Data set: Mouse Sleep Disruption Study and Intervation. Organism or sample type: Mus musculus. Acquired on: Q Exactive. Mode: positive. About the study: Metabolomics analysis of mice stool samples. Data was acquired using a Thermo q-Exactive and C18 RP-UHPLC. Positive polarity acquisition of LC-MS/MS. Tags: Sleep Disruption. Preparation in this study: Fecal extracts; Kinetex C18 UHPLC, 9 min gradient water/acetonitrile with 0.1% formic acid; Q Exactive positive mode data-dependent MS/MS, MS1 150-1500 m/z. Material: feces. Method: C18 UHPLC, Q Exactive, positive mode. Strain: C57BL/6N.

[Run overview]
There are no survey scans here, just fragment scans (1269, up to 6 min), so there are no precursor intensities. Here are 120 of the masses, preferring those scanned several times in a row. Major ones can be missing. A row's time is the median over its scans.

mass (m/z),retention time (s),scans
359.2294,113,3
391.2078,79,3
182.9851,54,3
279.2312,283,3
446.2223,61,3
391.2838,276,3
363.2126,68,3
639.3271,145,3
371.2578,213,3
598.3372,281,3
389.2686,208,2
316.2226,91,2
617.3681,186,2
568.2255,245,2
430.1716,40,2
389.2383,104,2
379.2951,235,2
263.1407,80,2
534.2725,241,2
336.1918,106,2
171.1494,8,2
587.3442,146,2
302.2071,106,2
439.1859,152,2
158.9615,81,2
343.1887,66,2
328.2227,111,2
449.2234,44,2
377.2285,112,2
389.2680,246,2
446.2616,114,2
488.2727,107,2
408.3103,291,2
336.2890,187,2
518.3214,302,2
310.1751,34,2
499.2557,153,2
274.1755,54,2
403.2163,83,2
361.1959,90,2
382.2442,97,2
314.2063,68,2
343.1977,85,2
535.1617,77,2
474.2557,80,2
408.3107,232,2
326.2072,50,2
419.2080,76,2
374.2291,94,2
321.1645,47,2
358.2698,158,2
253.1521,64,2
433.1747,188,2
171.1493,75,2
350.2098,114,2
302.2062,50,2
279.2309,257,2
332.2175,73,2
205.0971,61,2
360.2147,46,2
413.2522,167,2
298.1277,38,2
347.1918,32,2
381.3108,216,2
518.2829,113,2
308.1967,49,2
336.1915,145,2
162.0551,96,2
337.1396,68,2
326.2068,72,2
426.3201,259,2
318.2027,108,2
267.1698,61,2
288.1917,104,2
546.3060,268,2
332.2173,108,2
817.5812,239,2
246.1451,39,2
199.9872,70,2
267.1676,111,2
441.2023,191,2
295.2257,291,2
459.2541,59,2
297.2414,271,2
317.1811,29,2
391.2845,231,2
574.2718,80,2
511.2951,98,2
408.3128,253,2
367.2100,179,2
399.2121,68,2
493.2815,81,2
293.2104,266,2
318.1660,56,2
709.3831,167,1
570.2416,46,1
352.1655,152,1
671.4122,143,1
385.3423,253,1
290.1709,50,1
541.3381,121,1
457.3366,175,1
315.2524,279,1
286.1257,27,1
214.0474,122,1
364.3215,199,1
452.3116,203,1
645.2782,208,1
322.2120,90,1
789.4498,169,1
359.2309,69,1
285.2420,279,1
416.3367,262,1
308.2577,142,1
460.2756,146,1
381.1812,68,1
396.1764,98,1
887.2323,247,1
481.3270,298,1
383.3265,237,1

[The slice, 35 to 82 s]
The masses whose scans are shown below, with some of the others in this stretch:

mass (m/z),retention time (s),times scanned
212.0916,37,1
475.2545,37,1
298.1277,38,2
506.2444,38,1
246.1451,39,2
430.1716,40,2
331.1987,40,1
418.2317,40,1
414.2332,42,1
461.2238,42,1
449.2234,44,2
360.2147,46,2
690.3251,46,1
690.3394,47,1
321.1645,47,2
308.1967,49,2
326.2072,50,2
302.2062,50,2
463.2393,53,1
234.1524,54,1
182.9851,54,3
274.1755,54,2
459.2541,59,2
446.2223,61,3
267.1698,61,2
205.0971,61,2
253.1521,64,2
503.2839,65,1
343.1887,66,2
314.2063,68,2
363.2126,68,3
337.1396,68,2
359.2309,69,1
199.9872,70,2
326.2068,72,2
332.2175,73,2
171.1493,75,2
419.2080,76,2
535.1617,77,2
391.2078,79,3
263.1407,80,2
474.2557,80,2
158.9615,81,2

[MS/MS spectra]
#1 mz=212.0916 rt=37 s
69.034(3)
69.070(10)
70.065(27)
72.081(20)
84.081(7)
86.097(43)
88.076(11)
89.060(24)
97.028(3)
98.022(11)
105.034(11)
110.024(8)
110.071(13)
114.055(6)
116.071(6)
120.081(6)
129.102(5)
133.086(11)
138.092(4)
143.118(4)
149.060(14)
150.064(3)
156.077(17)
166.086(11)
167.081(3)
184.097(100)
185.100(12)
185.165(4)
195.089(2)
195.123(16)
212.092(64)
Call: The ion is C10H14NO4+.
Assigned peaks: 69.070: C5H9+ loss of C5H5NO4 | 70.065: C4H8N+ loss of C6H6O4 | 72.081: C4H10N+ loss of C6H4O4 | 84.081: C5H10N+ loss of C5H4O4 | 88.076: C4H10NO+ loss of C6H4O3 | 89.060: C4H9O2+ loss of C6H5NO2 | 105.034: C7H5O+ loss of C3H9NO3 | 110.024: C5H4NO2+ loss of C5H10O2 | 114.055: C5H8NO2+ loss of C5H6O2 | 116.071: C5H10NO2+ loss of C5H4O2 | 149.060: C9H9O2+ loss of CH5NO2 | 166.086: C9H12NO2+ loss of CH2O2 | 184.097: C9H14NO3+ loss of CO | 212.092: C10H14NO4+ (precursor)

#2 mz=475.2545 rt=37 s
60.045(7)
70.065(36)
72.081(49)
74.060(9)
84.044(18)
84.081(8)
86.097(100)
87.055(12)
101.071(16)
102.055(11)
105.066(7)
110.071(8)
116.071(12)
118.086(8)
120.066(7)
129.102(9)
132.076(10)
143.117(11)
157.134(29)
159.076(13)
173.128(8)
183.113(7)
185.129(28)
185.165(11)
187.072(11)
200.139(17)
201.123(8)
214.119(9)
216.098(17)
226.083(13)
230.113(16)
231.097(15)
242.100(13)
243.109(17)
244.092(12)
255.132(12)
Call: Small ions: 159.076 C6H11N2O3+, 118.086 C5H12NO2+, 116.071 C5H10NO2+, 102.055 C4H8NO2+, 101.071 C4H9N2O+, 87.055 C3H7N2O+, 86.097 C5H12N+, 84.081 C5H10N+, 84.044 C4H6NO+, 74.060 C3H8NO+, 72.081 C4H10N+, 70.065 C4H8N+, 60.045 C2H6NO+. Possible markers: 86.097 (leucine or isoleucine immonium), 84.044 (glutamate or glutamine fragment), 70.065 (proline immonium).

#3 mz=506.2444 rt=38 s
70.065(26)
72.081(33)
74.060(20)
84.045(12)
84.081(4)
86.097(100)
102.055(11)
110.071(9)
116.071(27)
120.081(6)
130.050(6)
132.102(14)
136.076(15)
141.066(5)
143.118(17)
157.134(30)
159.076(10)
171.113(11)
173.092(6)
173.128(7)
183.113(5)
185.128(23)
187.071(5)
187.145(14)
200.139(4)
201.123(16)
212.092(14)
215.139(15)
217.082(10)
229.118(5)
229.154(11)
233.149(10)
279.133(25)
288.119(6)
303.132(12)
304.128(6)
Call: Small ions: 130.050 C5H8NO3+, 116.071 C5H10NO2+, 102.055 C4H8NO2+, 86.097 C5H12N+, 84.045 C4H6NO+, 74.060 C3H8NO+, 72.081 C4H10N+, 70.065 C4H8N+. Possible markers: 86.097 (leucine or isoleucine immonium), 70.065 (proline immonium).

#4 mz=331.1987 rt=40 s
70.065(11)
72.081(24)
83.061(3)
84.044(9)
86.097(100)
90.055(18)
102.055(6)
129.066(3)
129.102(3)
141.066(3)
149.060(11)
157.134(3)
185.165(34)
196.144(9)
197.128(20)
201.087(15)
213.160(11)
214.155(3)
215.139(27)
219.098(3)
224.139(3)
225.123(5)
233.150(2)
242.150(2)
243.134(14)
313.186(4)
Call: C14H27N4O5+; most likely C14H26N4O5 as [M+H]+. No structure assigned.
Assigned peaks: 70.065: C4H8N+ | 72.081: C4H10N+ | 84.044: C4H6NO+ | 86.097: C5H12N+ | 90.055: C3H8NO2+ | 102.055: C4H8NO2+ | 149.060: C9H9O2+ | 185.165: C10H21N2O+ loss of C4H6N2O4 | 196.144: C10H18N3O+ loss of C4H9NO4 | 197.128: C10H17N2O2+ loss of C4H10N2O3 | 201.087: C8H13N2O4+ loss of C6H14N2O | 213.160: C11H21N2O2+ loss of C3H6N2O3 | 215.139: C10H19N2O3+ loss of C4H8N2O2 | 225.123: C11H17N2O3+ loss of C3H10N2O2 | 243.134: C11H19N2O4+ loss of C3H8N2O | 313.186: C14H25N4O4+ loss of H2O

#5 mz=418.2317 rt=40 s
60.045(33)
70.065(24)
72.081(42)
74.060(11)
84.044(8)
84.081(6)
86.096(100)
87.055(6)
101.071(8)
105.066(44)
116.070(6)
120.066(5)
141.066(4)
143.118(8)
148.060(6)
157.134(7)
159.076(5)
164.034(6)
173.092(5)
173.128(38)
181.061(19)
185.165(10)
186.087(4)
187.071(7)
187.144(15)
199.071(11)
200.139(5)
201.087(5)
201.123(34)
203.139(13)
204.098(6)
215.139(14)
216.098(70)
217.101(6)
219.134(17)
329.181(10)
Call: C17H32N5O7+; most likely C17H31N5O7 as [M+H]+. No structure assigned.
Assigned peaks: 60.045: C2H6NO+ | 70.065: C4H8N+ | 72.081: C4H10N+ | 74.060: C3H8NO+ | 84.044: C4H6NO+ | 84.081: C5H10N+ | 86.096: C5H12N+ | 87.055: C3H7N2O+ | 101.071: C4H9N2O+ | 105.066: C3H9N2O2+ | 116.070: C5H10NO2+ | 141.066: C6H9N2O2+ | 143.118: C7H15N2O+ | 148.060: C5H10NO4+ | 157.134: C8H17N2O+ | 159.076: C6H11N2O3+ | 164.034: C8H6NO3+ | 173.092: C7H13N2O3+ | 173.128: C8H17N2O2+ | 181.061: C8H9N2O3+ | 185.165: C10H21N2O+ | 186.087: C7H12N3O3+ | 187.071: C7H11N2O4+ | 187.144: C9H19N2O2+ | 199.071: C8H11N2O4+ | 200.139: C9H18N3O2+ | 201.087: C8H13N2O4+ | 201.123: C9H17N2O3+ | 203.139: C9H19N2O3+ | 204.098: C7H14N3O4+ | 215.139: C10H19N2O3+ | 216.098: C8H14N3O4+ | 219.134: C9H19N2O4+ loss of C8H13N3O3 | 329.181: C14H25N4O5+ loss of C3H7NO2

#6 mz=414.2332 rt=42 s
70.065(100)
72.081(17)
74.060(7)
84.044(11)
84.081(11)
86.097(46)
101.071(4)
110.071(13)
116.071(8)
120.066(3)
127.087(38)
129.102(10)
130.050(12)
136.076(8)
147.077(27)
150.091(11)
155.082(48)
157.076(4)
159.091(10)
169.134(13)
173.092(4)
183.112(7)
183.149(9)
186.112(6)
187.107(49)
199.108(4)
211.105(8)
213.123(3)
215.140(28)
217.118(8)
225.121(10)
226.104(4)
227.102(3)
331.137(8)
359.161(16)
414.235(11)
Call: C18H32N5O6+; most likely C18H31N5O6 as [M+H]+. No structure assigned.
Candidates for C18H31N5O6 [M+H]+, with the chance of each: CCC(C)C(NC(=O)C(CCC(N)=O)NC(=O)CNC(=O)C1CCCN1)C(=O)O (in silico) (0.07) | CC(C)CC(NC(=O)C(CCC(N)=O)NC(=O)CNC(=O)C1CCCN1)C(=O)O (in silico) (0.03) | not listed (0.90)
Assigned peaks: 70.065: C4H8N+ | 72.081: C4H10N+ | 74.060: C3H8NO+ | 84.044: C4H6NO+ | 84.081: C5H10N+ | 86.097: C5H12N+ | 110.071: C5H8N3+ | 116.071: C5H10NO2+ | 127.087: C6H11N2O+ | 129.102: C6H13N2O+ | 130.050: C5H8NO3+ | 136.076: C8H10NO+ | 147.077: C5H11N2O3+ | 150.091: C9H12NO+ | 155.082: C7H11N2O2+ | 159.091: C10H11N2+ | 169.134: C9H17N2O+ | 173.092: C7H13N2O3+ | 183.112: C9H15N2O2+ | 183.149: C10H19N2O+ | 186.112: C9H16NO3+ | 187.107: C8H15N2O3+ | 199.108: C9H15N2O3+ | 215.140: C10H19N2O3+ loss of C8H13N3O3 | 217.118: C9H17N2O4+ loss of C9H15N3O2 | 226.104: C6H16N3O6+ loss of C12H16N2 | 414.235: C18H32N5O6+ (precursor)

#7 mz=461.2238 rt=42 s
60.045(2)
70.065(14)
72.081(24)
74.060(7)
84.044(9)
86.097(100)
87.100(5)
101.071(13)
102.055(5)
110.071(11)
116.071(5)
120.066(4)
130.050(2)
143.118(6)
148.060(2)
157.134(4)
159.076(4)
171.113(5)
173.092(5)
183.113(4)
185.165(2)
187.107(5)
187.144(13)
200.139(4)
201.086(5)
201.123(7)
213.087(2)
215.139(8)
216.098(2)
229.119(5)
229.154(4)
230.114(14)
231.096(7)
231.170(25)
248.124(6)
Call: The ion is C19H33N4O9+.
Assigned peaks: 70.065: C4H8N+ | 72.081: C4H10N+ | 74.060: C3H8NO+ | 84.044: C4H6NO+ | 86.097: C5H12N+ | 101.071: C4H9N2O+ | 102.055: C4H8NO2+ | 110.071: C5H8N3+ | 116.071: C5H10NO2+ | 143.118: C7H15N2O+ | 157.134: C8H17N2O+ | 171.113: C8H15N2O2+ | 173.092: C7H13N2O3+ | 183.113: C9H15N2O2+ | 187.107: C8H15N2O3+ | 187.144: C9H19N2O2+ | 201.086: C8H13N2O4+ | 201.123: C9H17N2O3+ | 215.139: C10H19N2O3+ | 229.119: C10H17N2O4+ | 229.154: C11H21N2O3+ | 230.114: C9H16N3O4+ | 231.096: C9H15N2O5+ | 231.170: C11H23N2O3+ | 248.124: C9H18N3O5+

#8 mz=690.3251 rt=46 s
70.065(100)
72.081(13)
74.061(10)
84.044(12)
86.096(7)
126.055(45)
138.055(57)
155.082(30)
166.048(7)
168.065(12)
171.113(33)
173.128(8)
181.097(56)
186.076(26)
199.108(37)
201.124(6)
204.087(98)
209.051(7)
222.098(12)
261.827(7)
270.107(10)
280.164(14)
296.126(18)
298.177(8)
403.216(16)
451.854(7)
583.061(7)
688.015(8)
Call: Small ions: 86.096 C5H12N+, 84.044 C4H6NO+, 74.061 C3H8NO+, 72.081 C4H10N+, 70.065 C4H8N+. Possible markers: 70.065 (proline immonium).

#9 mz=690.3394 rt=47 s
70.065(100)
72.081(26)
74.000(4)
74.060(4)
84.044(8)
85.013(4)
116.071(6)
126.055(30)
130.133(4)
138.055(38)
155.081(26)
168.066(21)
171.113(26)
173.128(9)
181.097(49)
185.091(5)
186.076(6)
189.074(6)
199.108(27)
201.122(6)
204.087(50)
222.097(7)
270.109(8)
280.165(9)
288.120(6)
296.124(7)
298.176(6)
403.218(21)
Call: Small ions: 116.071 C5H10NO2+, 84.044 C4H6NO+, 72.081 C4H10N+, 70.065 C4H8N+. Possible markers: 70.065 (proline immonium).

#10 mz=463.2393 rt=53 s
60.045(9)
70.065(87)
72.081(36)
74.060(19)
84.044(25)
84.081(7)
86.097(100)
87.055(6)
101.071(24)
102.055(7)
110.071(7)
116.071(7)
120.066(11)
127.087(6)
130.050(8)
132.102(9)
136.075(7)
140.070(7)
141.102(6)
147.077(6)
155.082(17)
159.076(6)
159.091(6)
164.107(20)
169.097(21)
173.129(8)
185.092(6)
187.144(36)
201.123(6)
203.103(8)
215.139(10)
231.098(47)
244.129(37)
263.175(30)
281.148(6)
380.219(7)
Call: Small ions: 159.091 C10H11N2+, 159.076 C6H11N2O3+, 130.050 C5H8NO3+, 116.071 C5H10NO2+, 102.055 C4H8NO2+, 101.071 C4H9N2O+, 87.055 C3H7N2O+, 86.097 C5H12N+, 84.081 C5H10N+, 84.044 C4H6NO+, 74.060 C3H8NO+, 72.081 C4H10N+, 70.065 C4H8N+, 60.045 C2H6NO+. Possible markers: 86.097 (leucine or isoleucine immonium), 84.044 (glutamate or glutamine fragment), 70.065 (proline immonium).

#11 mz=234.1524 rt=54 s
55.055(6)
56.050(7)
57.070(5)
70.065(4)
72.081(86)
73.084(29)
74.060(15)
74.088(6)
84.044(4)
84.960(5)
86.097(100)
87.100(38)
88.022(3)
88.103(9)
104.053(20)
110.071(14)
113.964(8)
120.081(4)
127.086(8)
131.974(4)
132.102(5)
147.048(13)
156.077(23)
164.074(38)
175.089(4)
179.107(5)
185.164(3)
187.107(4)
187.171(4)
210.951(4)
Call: C10H21N2O4+; most likely C10H20N2O4 as [M+H]+. No structure assigned. What was isolated is the M+1 isotope of that ion.

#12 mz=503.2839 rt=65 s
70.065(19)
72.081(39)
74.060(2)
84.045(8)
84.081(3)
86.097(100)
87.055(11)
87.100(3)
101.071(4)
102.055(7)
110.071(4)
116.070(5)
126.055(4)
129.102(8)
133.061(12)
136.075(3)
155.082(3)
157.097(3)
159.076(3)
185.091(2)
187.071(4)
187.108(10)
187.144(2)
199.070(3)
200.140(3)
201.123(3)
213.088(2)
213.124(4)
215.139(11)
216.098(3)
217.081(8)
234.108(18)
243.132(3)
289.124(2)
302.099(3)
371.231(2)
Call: Best ion formula, uncertain: C21H39N6O8+.
Assigned peaks: 70.065: C4H8N+ | 72.081: C4H10N+ | 84.045: C4H6NO+ | 86.097: C5H12N+ | 87.055: C3H7N2O+ | 102.055: C4H8NO2+ | 110.071: C5H8N3+ | 116.070: C5H10NO2+ | 129.102: C6H13N2O+ | 133.061: C4H9N2O3+ | 187.071: C7H11N2O4+ | 187.108: C8H15N2O3+ | 213.124: C10H17N2O3+ | 215.139: C10H19N2O3+ | 234.108: C8H16N3O5+

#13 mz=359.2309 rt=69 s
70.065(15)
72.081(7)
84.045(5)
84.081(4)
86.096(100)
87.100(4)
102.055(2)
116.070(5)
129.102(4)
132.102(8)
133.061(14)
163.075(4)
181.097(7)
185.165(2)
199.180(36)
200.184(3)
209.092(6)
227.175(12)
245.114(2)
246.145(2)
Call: Tentatively Ile-Leu-Asn, CCC(C)C(N)C(=O)NC(CC(C)C)C(=O)NC(CC(N)=O)C(=O)O or a related isomer (C16H30N4O5, [M+H]+). Likely class: Polypeptides.
Candidates for C16H30N4O5 [M+H]+, with the chance of each: Ile-Leu-Asn, CCC(C)C(N)C(=O)NC(CC(C)C)C(=O)NC(CC(N)=O)C(=O)O (0.11) | Leu-Leu-Asn, CC(C)CC(N)C(=O)NC(CC(C)C)C(=O)NC(CC(N)=O)C(=O)O (0.06) | Leu-Ile-Asn, CCC(C)C(NC(=O)C(N)CC(C)C)C(=O)NC(CC(N)=O)C(=O)O (0.05) | Ile-Ile-Asn, CCC(C)C(N)C(=O)NC(C(=O)NC(CC(N)=O)C(=O)O)C(C)CC (0.05) | not listed (0.73)
Assigned peaks: 70.065: C4H8N+ | 72.081: C4H10N+ | 84.045: C4H6NO+ | 86.096: C5H12N+ | 116.070: C5H10NO2+ | 129.102: C6H13N2O+ | 132.102: C6H14NO2+ | 133.061: C4H9N2O3+ | 181.097: C9H13N2O2+ loss of C7H18N2O3 | 199.180: C11H23N2O+ loss of C5H8N2O4 | 227.175: C12H23N2O2+ loss of C4H8N2O3

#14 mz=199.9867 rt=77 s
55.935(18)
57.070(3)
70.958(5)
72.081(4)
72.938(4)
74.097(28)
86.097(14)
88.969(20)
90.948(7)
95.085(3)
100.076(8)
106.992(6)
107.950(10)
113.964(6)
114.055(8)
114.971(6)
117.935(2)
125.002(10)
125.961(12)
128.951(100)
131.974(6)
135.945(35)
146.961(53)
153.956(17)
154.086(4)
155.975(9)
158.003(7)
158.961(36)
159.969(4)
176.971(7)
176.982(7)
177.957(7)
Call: Reads as inorganic or metal-containing ion.

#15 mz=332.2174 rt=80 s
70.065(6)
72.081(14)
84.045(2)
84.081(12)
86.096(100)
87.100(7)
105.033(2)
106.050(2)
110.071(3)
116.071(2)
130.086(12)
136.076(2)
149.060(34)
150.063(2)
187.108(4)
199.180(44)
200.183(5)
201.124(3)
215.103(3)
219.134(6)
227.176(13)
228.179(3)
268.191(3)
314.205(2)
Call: C15H30N3O5+; most likely C15H29N3O5 as [M+H]+. No structure assigned.
Candidates for C15H29N3O5 [M+H]+, with the chance of each: Leu-Leu-Ser, CC(C)CC(N)C(=O)NC(CC(C)C)C(=O)NC(CO)C(=O)O (0.15) | Ile-Leu-Ser, CCC(C)C(N)C(=O)NC(CC(C)C)C(=O)NC(CO)C(=O)O (0.07) | Leu-Ile-Ser, CCC(C)C(NC(=O)C(N)CC(C)C)C(=O)NC(CO)C(=O)O (0.06) | not listed (0.72)
Assigned peaks: 70.065: C4H8N+ | 72.081: C4H10N+ | 84.081: C5H10N+ | 86.096: C5H12N+ | 130.086: C6H12NO2+ | 149.060: C9H9O2+ | 199.180: C11H23N2O+ loss of C4H7NO4 | 219.134: C9H19N2O4+ loss of C6H11NO | 227.176: C12H23N2O2+ loss of C3H7NO3

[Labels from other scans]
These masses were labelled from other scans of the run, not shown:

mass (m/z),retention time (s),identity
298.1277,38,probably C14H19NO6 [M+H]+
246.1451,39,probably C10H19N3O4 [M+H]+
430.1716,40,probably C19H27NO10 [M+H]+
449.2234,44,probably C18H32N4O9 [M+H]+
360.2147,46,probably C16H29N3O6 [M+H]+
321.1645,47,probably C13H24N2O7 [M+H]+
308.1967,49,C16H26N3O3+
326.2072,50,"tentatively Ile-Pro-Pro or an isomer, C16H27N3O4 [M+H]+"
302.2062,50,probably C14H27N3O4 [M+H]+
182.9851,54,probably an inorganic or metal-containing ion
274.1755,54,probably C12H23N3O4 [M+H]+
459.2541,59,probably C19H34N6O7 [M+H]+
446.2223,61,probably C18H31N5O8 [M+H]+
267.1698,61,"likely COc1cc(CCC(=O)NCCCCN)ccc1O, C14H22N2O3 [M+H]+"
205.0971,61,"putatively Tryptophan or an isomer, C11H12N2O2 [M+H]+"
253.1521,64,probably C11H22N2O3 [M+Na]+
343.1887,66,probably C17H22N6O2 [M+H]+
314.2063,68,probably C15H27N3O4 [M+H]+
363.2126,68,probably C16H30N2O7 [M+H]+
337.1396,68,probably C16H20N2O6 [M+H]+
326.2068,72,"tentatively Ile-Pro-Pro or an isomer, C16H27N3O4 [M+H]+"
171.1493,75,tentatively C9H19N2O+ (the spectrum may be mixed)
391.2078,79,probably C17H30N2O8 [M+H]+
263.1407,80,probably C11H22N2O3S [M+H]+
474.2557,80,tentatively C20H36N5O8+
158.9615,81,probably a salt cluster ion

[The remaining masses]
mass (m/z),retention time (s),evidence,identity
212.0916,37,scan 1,C10H14NO4+
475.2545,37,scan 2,unknown
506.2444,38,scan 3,unknown
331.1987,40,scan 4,probably C14H26N4O5 [M+H]+
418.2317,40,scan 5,probably C17H31N5O7 [M+H]+
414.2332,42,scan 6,probably C18H31N5O6 [M+H]+
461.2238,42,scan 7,C19H33N4O9+
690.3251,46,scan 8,unknown
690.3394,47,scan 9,unknown
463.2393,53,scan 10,unknown
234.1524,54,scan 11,perhaps an isotope peak of C10H21N2O4+
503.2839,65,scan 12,tentatively C21H39N6O8+
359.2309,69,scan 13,"tentatively Ile-Leu-Asn or an isomer, C16H30N4O5 [M+H]+"
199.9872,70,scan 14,probably an inorganic or metal-containing ion
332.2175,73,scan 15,probably C15H29N3O5 [M+H]+
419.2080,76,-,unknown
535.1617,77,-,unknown